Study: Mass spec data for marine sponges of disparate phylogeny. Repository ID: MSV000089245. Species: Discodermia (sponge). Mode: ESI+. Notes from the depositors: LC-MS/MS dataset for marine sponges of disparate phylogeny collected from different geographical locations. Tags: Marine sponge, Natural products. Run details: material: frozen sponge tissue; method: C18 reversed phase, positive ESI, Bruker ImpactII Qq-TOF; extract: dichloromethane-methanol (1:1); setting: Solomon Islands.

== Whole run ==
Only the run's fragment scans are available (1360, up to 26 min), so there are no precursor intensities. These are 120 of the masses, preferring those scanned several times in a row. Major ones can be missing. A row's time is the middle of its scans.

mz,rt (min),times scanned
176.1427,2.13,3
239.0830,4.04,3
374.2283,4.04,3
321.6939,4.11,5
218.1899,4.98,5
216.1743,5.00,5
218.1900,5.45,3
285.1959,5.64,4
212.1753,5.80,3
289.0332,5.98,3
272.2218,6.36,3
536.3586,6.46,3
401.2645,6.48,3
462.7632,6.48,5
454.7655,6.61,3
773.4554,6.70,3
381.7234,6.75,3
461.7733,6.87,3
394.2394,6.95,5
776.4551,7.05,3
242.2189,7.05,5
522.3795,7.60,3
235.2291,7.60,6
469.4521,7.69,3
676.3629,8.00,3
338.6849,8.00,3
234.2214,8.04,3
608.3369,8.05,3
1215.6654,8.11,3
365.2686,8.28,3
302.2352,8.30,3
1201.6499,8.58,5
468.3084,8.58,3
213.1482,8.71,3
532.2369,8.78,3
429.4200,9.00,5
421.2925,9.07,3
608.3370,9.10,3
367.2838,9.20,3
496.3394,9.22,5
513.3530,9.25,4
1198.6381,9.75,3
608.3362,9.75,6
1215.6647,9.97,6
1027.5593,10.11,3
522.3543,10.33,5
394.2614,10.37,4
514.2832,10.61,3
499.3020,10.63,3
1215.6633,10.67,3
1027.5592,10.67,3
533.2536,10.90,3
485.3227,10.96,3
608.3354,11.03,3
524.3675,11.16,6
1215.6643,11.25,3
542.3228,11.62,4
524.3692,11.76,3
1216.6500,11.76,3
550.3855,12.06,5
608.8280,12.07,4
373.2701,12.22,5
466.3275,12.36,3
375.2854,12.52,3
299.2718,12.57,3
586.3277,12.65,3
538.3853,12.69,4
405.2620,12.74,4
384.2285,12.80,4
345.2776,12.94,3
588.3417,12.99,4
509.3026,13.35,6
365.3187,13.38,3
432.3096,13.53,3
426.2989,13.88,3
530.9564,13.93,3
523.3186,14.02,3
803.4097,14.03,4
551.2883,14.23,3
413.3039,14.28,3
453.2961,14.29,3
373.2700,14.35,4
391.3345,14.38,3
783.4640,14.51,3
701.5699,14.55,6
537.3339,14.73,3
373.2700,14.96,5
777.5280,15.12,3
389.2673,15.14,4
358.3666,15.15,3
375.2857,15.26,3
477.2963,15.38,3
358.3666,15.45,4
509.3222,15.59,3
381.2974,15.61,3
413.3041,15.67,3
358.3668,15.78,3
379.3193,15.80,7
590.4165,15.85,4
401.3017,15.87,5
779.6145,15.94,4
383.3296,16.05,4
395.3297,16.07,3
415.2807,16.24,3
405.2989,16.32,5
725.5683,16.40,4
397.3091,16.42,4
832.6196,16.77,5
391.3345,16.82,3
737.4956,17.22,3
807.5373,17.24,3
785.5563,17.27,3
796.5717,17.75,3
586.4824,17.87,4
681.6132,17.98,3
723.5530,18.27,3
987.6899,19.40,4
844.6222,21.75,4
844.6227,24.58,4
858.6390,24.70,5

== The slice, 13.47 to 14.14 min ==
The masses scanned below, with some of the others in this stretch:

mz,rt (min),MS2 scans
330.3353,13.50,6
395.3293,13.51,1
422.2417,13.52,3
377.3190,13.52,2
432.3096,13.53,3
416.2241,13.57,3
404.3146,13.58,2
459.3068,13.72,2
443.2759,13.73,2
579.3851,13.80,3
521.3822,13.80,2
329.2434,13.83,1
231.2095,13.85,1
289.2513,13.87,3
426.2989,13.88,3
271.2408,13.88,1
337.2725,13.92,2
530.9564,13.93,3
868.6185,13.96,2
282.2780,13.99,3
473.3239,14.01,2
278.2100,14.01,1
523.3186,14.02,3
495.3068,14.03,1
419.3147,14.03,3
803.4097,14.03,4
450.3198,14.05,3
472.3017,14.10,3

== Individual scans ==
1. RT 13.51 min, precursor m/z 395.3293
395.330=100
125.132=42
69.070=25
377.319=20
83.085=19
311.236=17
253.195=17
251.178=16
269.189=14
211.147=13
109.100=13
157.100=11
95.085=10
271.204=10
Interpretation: Neutral losses: H2O to 377.319. Small ions: 157.100 C12H13+, 125.132 C9H17+, 109.100 C8H13+, 95.085 C7H11+, 83.085 C6H11+, 69.070 C5H9+. No formula scored well. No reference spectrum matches.

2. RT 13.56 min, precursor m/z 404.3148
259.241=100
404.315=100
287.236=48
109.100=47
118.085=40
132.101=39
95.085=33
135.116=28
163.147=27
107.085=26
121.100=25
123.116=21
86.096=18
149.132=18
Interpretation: Likely formula C25H41NO3 ([M+H]+, ion C25H42NO3+). Confidence 0.89.
Peaks: 404.315 C25H42NO3+ (precursor); 287.236 C20H31O+; 259.241 C19H31+; 163.147 C12H19+; 149.132 C11H17+; 135.116 C10H15+; 132.101 C6H14NO2+; 123.116 C9H15+; 121.100 C9H13+; 118.085 C5H12NO2+; 109.100 C8H13+; 107.085 C8H11+; 95.085 C7H11+; 86.096 C5H12N+

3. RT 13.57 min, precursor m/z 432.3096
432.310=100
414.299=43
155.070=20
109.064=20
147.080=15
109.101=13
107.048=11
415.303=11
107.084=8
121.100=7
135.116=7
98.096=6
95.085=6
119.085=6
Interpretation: Composition C26H42NO4+; not identified further. Confidence 1.00.
Peaks: 432.310 C26H42NO4+ (precursor); 414.299 C26H40NO3+ (loss of H2O); 155.070 C8H11O3+; 147.080 C10H11O+; 135.116 C10H15+; 121.100 C9H13+; 119.085 C9H11+; 109.101 C8H13+; 109.064 C7H9O+; 107.084 C8H11+; 107.048 C7H7O+; 98.096 C6H12N+; 95.085 C7H11+

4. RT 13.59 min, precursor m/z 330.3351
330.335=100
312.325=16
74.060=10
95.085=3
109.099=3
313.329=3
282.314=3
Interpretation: Best ion formula, uncertain: C20H44NO2+. Confidence 0.90.
Peaks: 330.335 C20H44NO2+ (precursor); 312.325 C20H42NO+ (loss of H2O); 282.314 C19H40N+ (loss of CH4O2); 95.085 C7H11+; 74.060 C3H8NO+
Candidates for C20H43NO2 [M+H]+, with the chance of each: N,N-dimethyl-Safingol, CCCCCCCCCCCCCCCC(O)C(CO)N(C)C (14%); 1-(2-hydroxyethylamino)octadecan-2-ol, CCCCCCCCCCCCCCCCC(O)CNCCO (4%); other (82%)

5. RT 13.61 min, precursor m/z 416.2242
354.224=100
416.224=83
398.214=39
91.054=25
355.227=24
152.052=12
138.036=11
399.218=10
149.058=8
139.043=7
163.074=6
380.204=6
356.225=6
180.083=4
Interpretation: Likely formula C24H33NO3S ([M+H]+, ion C24H34NO3S+). Confidence 0.94.
Peaks: 416.224 C24H34NO3S+ (precursor); 398.214 C24H32NO2S+ (loss of H2O); 380.204 C24H30NOS+ (loss of 2 H2O); 354.224 C23H32NS+ (loss of CH2O3); 180.083 C10H14NS+; 163.074 C10H11O2+; 152.052 C8H10NS+; 149.058 C9H9O2+; 138.036 C7H8NS+; 91.054 C7H7+

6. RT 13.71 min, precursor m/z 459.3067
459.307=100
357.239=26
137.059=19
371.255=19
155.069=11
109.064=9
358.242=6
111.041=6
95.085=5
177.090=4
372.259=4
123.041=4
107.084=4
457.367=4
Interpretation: Small ions: 95.085 C7H11+. No formula scored well. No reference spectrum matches.

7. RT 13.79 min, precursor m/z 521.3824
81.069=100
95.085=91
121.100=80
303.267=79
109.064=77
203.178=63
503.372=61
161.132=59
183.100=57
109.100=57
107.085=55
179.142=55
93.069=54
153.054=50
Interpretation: Likely formula C31H52O6 ([M+H]+, ion C31H53O6+). Confidence 0.80.
Peaks: 503.372 C31H51O5+ (loss of H2O); 303.267 C21H35O+; 203.178 C15H23+; 183.100 C10H15O3+; 179.142 C12H19O+; 161.132 C12H17+; 153.054 C8H9O3+; 121.100 C9H13+; 109.100 C8H13+; 109.064 C7H9O+; 107.085 C8H11+; 95.085 C7H11+; 93.069 C7H9+; 81.069 C6H9+

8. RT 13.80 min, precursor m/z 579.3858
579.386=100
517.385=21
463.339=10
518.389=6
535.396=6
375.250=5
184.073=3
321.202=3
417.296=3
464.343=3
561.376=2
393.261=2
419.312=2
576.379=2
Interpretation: Neutral losses: H2O to 561.376, CO2 to 535.396. Candidate ion formulas, none certain: C31H56NaO8+, score 0.13. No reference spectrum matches.

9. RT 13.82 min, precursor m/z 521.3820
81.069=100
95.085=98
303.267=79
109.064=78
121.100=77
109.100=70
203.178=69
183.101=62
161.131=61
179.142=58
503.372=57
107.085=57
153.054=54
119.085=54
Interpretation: Likely formula C31H52O6 ([M+H]+, ion C31H53O6+). Confidence 0.80.
Peaks: 503.372 C31H51O5+ (loss of H2O); 303.267 C21H35O+; 203.178 C15H23+; 183.101 C10H15O3+; 179.142 C12H19O+; 161.131 C12H17+; 153.054 C8H9O3+; 121.100 C9H13+; 119.085 C9H11+; 109.100 C8H13+; 109.064 C7H9O+; 107.085 C8H11+; 95.085 C7H11+; 81.069 C6H9+

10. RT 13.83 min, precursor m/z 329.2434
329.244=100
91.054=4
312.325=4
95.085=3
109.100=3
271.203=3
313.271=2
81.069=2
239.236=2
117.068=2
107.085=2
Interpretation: Tentatively the lipid FA 20:3 (C20H34O2, [M+Na]+). Confidence 0.52.
Peaks: 329.244 C20H34NaO2+ (precursor); 271.203 C17H28NaO+ (loss of C3H6O); 239.236 C16H31O+ (loss of C4H3NaO); 109.100 C8H13+; 107.085 C8H11+; 95.085 C7H11+; 91.054 C7H7+; 81.069 C6H9+

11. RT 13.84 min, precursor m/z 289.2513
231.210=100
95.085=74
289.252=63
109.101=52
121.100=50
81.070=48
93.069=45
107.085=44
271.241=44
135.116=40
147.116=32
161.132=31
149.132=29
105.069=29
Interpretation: Composition C20H33O+; not identified further. Confidence 1.00.
Peaks: 289.252 C20H33O+ (precursor); 271.241 C20H31+ (loss of H2O); 231.210 C17H27+ (loss of C3H6O); 161.132 C12H17+; 149.132 C11H17+; 147.116 C11H15+; 135.116 C10H15+; 121.100 C9H13+; 109.101 C8H13+; 107.085 C8H11+; 105.069 C8H9+; 95.085 C7H11+; 93.069 C7H9+; 81.070 C6H9+

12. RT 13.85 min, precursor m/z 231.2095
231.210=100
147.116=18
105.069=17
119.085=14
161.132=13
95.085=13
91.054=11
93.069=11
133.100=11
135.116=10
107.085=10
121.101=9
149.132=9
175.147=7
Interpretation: Composition C17H27+; not identified further. Confidence 1.00.
Peaks: 231.210 C17H27+ (precursor); 175.147 C13H19+ (loss of C4H8); 161.132 C12H17+ (loss of C5H10); 149.132 C11H17+ (loss of C6H10); 147.116 C11H15+ (loss of C6H12); 135.116 C10H15+ (loss of C7H12); 133.100 C10H13+ (loss of C7H14); 121.101 C9H13+; 119.085 C9H11+; 107.085 C8H11+; 105.069 C8H9+; 95.085 C7H11+; 93.069 C7H9+; 91.054 C7H7+

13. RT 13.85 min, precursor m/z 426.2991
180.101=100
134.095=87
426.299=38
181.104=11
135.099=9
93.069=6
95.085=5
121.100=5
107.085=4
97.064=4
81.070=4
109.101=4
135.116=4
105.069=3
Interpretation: Likely formula C27H39NO3 ([M+H]+, ion C27H40NO3+). Confidence 0.90.
Peaks: 426.299 C27H40NO3+ (precursor); 180.101 C10H14NO2+; 134.095 C9H12N+; 121.100 C9H13+; 107.085 C8H11+; 95.085 C7H11+; 93.069 C7H9+
Candidates for C27H39NO3 [M+H]+, with the chance of each: Spongidepsin, C#CCCCC1CC(C)CCC(C)CC(C)C(=O)N(C)C(Cc2ccccc2)C(=O)O1 (44%); other (56%)

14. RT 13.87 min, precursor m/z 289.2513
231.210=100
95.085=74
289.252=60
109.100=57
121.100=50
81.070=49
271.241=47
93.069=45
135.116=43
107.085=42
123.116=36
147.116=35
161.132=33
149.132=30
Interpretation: Composition C20H33O+; not identified further. Confidence 1.00.
Peaks: 289.252 C20H33O+ (precursor); 271.241 C20H31+ (loss of H2O); 231.210 C17H27+ (loss of C3H6O); 161.132 C12H17+; 149.132 C11H17+; 147.116 C11H15+; 135.116 C10H15+; 123.116 C9H15+; 121.100 C9H13+; 109.100 C8H13+; 107.085 C8H11+; 95.085 C7H11+; 93.069 C7H9+; 81.070 C6H9+

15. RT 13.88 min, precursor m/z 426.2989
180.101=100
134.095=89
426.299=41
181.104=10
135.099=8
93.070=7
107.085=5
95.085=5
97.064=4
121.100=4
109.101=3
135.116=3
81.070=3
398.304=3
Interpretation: Likely formula C27H39NO3 ([M+H]+, ion C27H40NO3+). Confidence 0.90.
Peaks: 426.299 C27H40NO3+ (precursor); 180.101 C10H14NO2+; 134.095 C9H12N+; 121.100 C9H13+; 107.085 C8H11+; 97.064 C6H9O+; 95.085 C7H11+; 93.070 C7H9+
Candidates for C27H39NO3 [M+H]+, with the chance of each: Spongidepsin, C#CCCCC1CC(C)CCC(C)CC(C)C(=O)N(C)C(Cc2ccccc2)C(=O)O1 (44%); other (56%)

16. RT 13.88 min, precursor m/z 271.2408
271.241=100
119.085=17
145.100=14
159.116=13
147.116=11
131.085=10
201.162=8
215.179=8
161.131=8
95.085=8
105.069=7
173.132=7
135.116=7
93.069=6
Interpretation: Composition C20H31+; not identified further. Confidence 1.00.
Peaks: 271.241 C20H31+ (precursor); 215.179 C16H23+ (loss of C4H8); 201.162 C15H21+ (loss of C5H10); 173.132 C13H17+ (loss of C7H14); 161.131 C12H17+; 159.116 C12H15+; 147.116 C11H15+; 145.100 C11H13+; 135.116 C10H15+; 131.085 C10H11+; 119.085 C9H11+; 105.069 C8H9+; 95.085 C7H11+; 93.069 C7H9+

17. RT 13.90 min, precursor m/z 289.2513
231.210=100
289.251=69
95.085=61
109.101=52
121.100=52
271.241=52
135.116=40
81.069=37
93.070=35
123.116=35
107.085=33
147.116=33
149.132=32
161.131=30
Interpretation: Composition C20H33O+; not identified further. Confidence 1.00. Likely class: Prenol lipids.
Peaks: 289.251 C20H33O+ (precursor); 271.241 C20H31+ (loss of H2O); 231.210 C17H27+ (loss of C3H6O); 161.131 C12H17+; 149.132 C11H17+; 147.116 C11H15+; 135.116 C10H15+; 123.116 C9H15+; 121.100 C9H13+; 109.101 C8H13+; 107.085 C8H11+; 95.085 C7H11+; 93.070 C7H9+; 81.069 C6H9+

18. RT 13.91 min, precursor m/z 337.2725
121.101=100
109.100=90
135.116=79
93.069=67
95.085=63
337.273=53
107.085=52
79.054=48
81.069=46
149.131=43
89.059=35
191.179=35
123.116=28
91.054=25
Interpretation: Candidate ion formulas, none certain: C21H37O3+, score 0.81. If C21H37O3+: peaks explained: 191.179 C14H23+, 149.131 C11H17+, 135.116 C10H15+, 123.116 C9H15+, 121.101 C9H13+, 109.100 C8H13+, 107.085 C8H11+, 95.085 C7H11+, 93.069 C7H9+, 91.054 C7H7+, 81.069 C6H9+, 79.054 C6H7+. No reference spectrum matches.

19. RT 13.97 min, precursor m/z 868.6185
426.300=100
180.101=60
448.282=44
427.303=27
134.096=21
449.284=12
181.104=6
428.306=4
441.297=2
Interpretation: Appears at about the same time as scan 13, and together they fit one molecule, C27H39NO3, as [M+H]+ there and [2M+NH4]+ here. That would make the ion C54H82N3O6+.
Peaks: 426.300 C27H40NO3+; 180.101 C10H14NO2+; 134.096 C9H12N+

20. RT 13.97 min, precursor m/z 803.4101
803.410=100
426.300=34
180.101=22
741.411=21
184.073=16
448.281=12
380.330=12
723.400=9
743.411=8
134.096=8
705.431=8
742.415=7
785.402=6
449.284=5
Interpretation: Neutral losses: H3PO4 to 705.431. Small ions: 134.096 C9H12N+. No formula scored well. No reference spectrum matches.

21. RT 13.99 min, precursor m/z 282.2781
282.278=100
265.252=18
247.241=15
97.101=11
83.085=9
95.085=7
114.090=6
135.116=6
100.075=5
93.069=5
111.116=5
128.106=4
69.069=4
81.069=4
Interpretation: C18H35NO, seen as [M+H]+: FA 18:1 amide. The chain is known only by its carbons and double bonds. (fatty acid amide).
Peaks: 282.278 C18H36NO+ (precursor); 265.252 C18H33O+ (loss of NH3); 247.241 C18H31+ (loss of H2O + NH3); 135.116 C10H15+; 128.106 C7H14NO+; 114.090 C6H12NO+; 111.116 C8H15+; 100.075 C5H10NO+; 97.101 C7H13+; 95.085 C7H11+; 93.069 C7H9+; 83.085 C6H11+; 81.069 C6H9+

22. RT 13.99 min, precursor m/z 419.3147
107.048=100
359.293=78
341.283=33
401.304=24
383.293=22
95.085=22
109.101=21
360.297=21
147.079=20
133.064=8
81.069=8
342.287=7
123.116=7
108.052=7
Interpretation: Composition C26H43O4+; not identified further. Confidence 1.00.
Peaks: 401.304 C26H41O3+ (loss of H2O); 383.293 C26H39O2+ (loss of 2 H2O); 359.293 C24H39O2+ (loss of C2H4O2); 341.283 C24H37O+ (loss of C2H6O3); 147.079 C10H11O+; 133.064 C9H9O+; 123.116 C9H15+; 109.101 C8H13+; 107.048 C7H7O+; 95.085 C7H11+; 81.069 C6H9+

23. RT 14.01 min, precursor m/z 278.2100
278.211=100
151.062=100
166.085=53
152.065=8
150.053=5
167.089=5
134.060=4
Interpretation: Best structure, with high confidence: 2-Ethylhexyl 4-(dimethylamino)benzoate, CCCCC(CC)COC(=O)c1ccc(N(C)C)cc1 (C17H27NO2, [M+H]+). Confidence 0.96.
Peaks: 278.211 C17H28NO2+ (precursor); 166.085 C9H12NO2+; 151.062 C8H9NO2+•; 150.053 C8H8NO2+; 134.060 C8H8NO+
Candidates for C17H27NO2 [M+H]+, with the chance of each: 2-Ethylhexyl 4-(dimethylamino)benzoate, CCCCC(CC)COC(=O)c1ccc(N(C)C)cc1 (96%); other (4%)

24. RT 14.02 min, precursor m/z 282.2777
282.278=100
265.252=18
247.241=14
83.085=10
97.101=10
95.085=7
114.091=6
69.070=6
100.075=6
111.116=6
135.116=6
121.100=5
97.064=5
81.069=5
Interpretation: Tentatively the lipid FA 18:1 amide (C18H35NO, [M+H]+). Confidence 0.52.
Peaks: 282.278 C18H36NO+ (precursor); 265.252 C18H33O+ (loss of NH3); 247.241 C18H31+ (loss of H2O + NH3); 135.116 C10H15+; 121.100 C9H13+; 114.091 C6H12NO+; 111.116 C8H15+; 100.075 C5H10NO+; 97.101 C7H13+; 97.064 C6H9O+; 95.085 C7H11+; 83.085 C6H11+; 81.069 C6H9+; 69.070 C5H9+

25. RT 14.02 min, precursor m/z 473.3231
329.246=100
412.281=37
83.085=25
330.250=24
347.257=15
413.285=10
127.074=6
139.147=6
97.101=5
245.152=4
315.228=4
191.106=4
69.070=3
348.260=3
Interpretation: Best ion formula, uncertain: C29H45O5+. Confidence 0.79.
Peaks: 347.257 C22H35O3+; 329.246 C22H33O2+; 245.152 C16H21O2+; 139.147 C10H19+; 127.074 C7H11O2+; 97.101 C7H13+; 83.085 C6H11+

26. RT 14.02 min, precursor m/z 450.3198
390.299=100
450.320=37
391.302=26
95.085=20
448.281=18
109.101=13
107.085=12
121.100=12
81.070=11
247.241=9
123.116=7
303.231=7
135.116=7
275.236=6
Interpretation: Composition C26H44NO5+; not identified further. Confidence 0.99.
Peaks: 450.320 C26H44NO5+ (precursor); 390.299 C24H40NO3+ (loss of C2H4O2); 303.231 C20H31O2+; 275.236 C19H31O+; 247.241 C18H31+; 135.116 C10H15+; 123.116 C9H15+; 121.100 C9H13+; 109.101 C8H13+; 107.085 C8H11+; 95.085 C7H11+; 81.070 C6H9+

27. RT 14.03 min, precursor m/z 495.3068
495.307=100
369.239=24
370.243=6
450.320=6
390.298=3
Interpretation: Best ion formula, uncertain: C29H44NaO5+. This ion alone may not settle the call. Confidence 0.77.

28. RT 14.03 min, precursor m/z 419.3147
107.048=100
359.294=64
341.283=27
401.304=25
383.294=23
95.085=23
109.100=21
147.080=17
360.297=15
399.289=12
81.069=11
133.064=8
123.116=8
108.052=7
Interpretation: Composition C26H43O4+; not identified further. Confidence 1.00.
Peaks: 401.304 C26H41O3+ (loss of H2O); 383.294 C26H39O2+ (loss of 2 H2O); 359.294 C24H39O2+ (loss of C2H4O2); 341.283 C24H37O+ (loss of C2H6O3); 147.080 C10H11O+; 133.064 C9H9O+; 123.116 C9H15+; 109.100 C8H13+; 107.048 C7H7O+; 95.085 C7H11+; 81.069 C6H9+

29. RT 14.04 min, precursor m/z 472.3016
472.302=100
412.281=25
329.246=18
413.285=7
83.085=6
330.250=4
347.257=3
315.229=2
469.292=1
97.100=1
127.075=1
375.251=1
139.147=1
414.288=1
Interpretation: Likely formula C26H43NO5 ([M+Na]+, ion C26H43NNaO5+). A better scan would help confirm this. Confidence 0.91.
Peaks: 412.281 C24H39NNaO3+ (loss of C2H4O2); 347.257 C22H35O3+; 329.246 C22H33O2+; 139.147 C10H19+; 127.075 C7H11O2+; 97.100 C7H13+; 83.085 C6H11+

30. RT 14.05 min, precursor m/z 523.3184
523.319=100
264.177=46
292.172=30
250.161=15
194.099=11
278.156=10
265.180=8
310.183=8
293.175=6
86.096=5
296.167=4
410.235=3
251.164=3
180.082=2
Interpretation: Small ions: 86.096 C5H12N+. Candidate ion formulas, none certain: C28H47N2O5S+, score 0.29. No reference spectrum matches.

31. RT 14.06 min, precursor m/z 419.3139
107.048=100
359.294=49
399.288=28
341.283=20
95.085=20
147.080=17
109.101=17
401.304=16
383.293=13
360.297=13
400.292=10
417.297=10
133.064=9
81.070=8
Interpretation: Composition C26H43O4+; not identified further. Confidence 1.00.
Peaks: 401.304 C26H41O3+ (loss of H2O); 383.293 C26H39O2+ (loss of 2 H2O); 359.294 C24H39O2+ (loss of C2H4O2); 341.283 C24H37O+ (loss of C2H6O3); 147.080 C10H11O+; 133.064 C9H9O+; 109.101 C8H13+; 107.048 C7H7O+; 95.085 C7H11+; 81.070 C6H9+

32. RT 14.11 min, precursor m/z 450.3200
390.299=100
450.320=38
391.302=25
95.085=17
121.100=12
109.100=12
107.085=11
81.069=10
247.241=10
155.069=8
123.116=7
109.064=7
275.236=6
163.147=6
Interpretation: Elutes with scan 29, and together they fit one molecule, C26H43NO5, as [M+Na]+ there and [M+H]+ here. That would make the ion C26H44NO5+.
Peaks: 450.320 C26H44NO5+ (precursor); 390.299 C24H40NO3+ (loss of C2H4O2); 275.236 C19H31O+; 247.241 C18H31+; 163.147 C12H19+; 155.069 C8H11O3+; 123.116 C9H15+; 121.100 C9H13+; 109.100 C8H13+; 109.064 C7H9O+; 107.085 C8H11+; 95.085 C7H11+; 81.069 C6H9+

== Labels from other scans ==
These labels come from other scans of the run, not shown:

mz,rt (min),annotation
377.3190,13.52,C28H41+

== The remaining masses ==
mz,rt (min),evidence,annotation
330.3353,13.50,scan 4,tentatively C20H44NO2+
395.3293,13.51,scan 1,unassigned
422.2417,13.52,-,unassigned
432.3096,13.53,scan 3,C26H42NO4+
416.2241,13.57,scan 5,probably C24H33NO3S [M+H]+
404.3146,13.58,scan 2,probably C25H41NO3 [M+H]+
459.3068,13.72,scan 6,unassigned
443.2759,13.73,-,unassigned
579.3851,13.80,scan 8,unassigned
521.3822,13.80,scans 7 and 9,probably C31H52O6 [M+H]+
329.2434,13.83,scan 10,"tentatively FA 20:3, C20H34O2 [M+Na]+"
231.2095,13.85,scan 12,C17H27+
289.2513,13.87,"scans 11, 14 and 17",C20H33O+
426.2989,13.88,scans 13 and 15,probably C27H39NO3 [M+H]+
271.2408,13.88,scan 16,C20H31+
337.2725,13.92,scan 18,unassigned
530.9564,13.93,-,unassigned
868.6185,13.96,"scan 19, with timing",probably [2M+NH4]+ of the molecule that gives 426.2989 (C27H39NO3)
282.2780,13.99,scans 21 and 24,"putatively FA 18:1 amide, C18H35NO [M+H]+, usually a lab contaminant"
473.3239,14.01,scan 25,tentatively C29H45O5+
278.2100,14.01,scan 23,"2-Ethylhexyl 4-(dimethylamino)benzoate, C17H27NO2 [M+H]+"
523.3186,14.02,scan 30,unassigned
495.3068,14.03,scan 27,tentatively C29H44NaO5+
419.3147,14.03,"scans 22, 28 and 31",C26H43O4+
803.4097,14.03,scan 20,unassigned
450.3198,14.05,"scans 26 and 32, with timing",probably [M+H]+ of the molecule that gives 472.3017 (C26H43NO5)
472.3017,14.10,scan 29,probably C26H43NO5 [M+Na]+

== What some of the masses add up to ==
- At 13.88 min, 2 masses probably come from one molecule, C27H39NO3: 426.2989 [M+H]+ and 868.6185 [2M+NH4]+.
- At 14.10 min, 2 masses probably come from one molecule, C26H43NO5: 472.3017 [M+Na]+ and 450.3198 [M+H]+.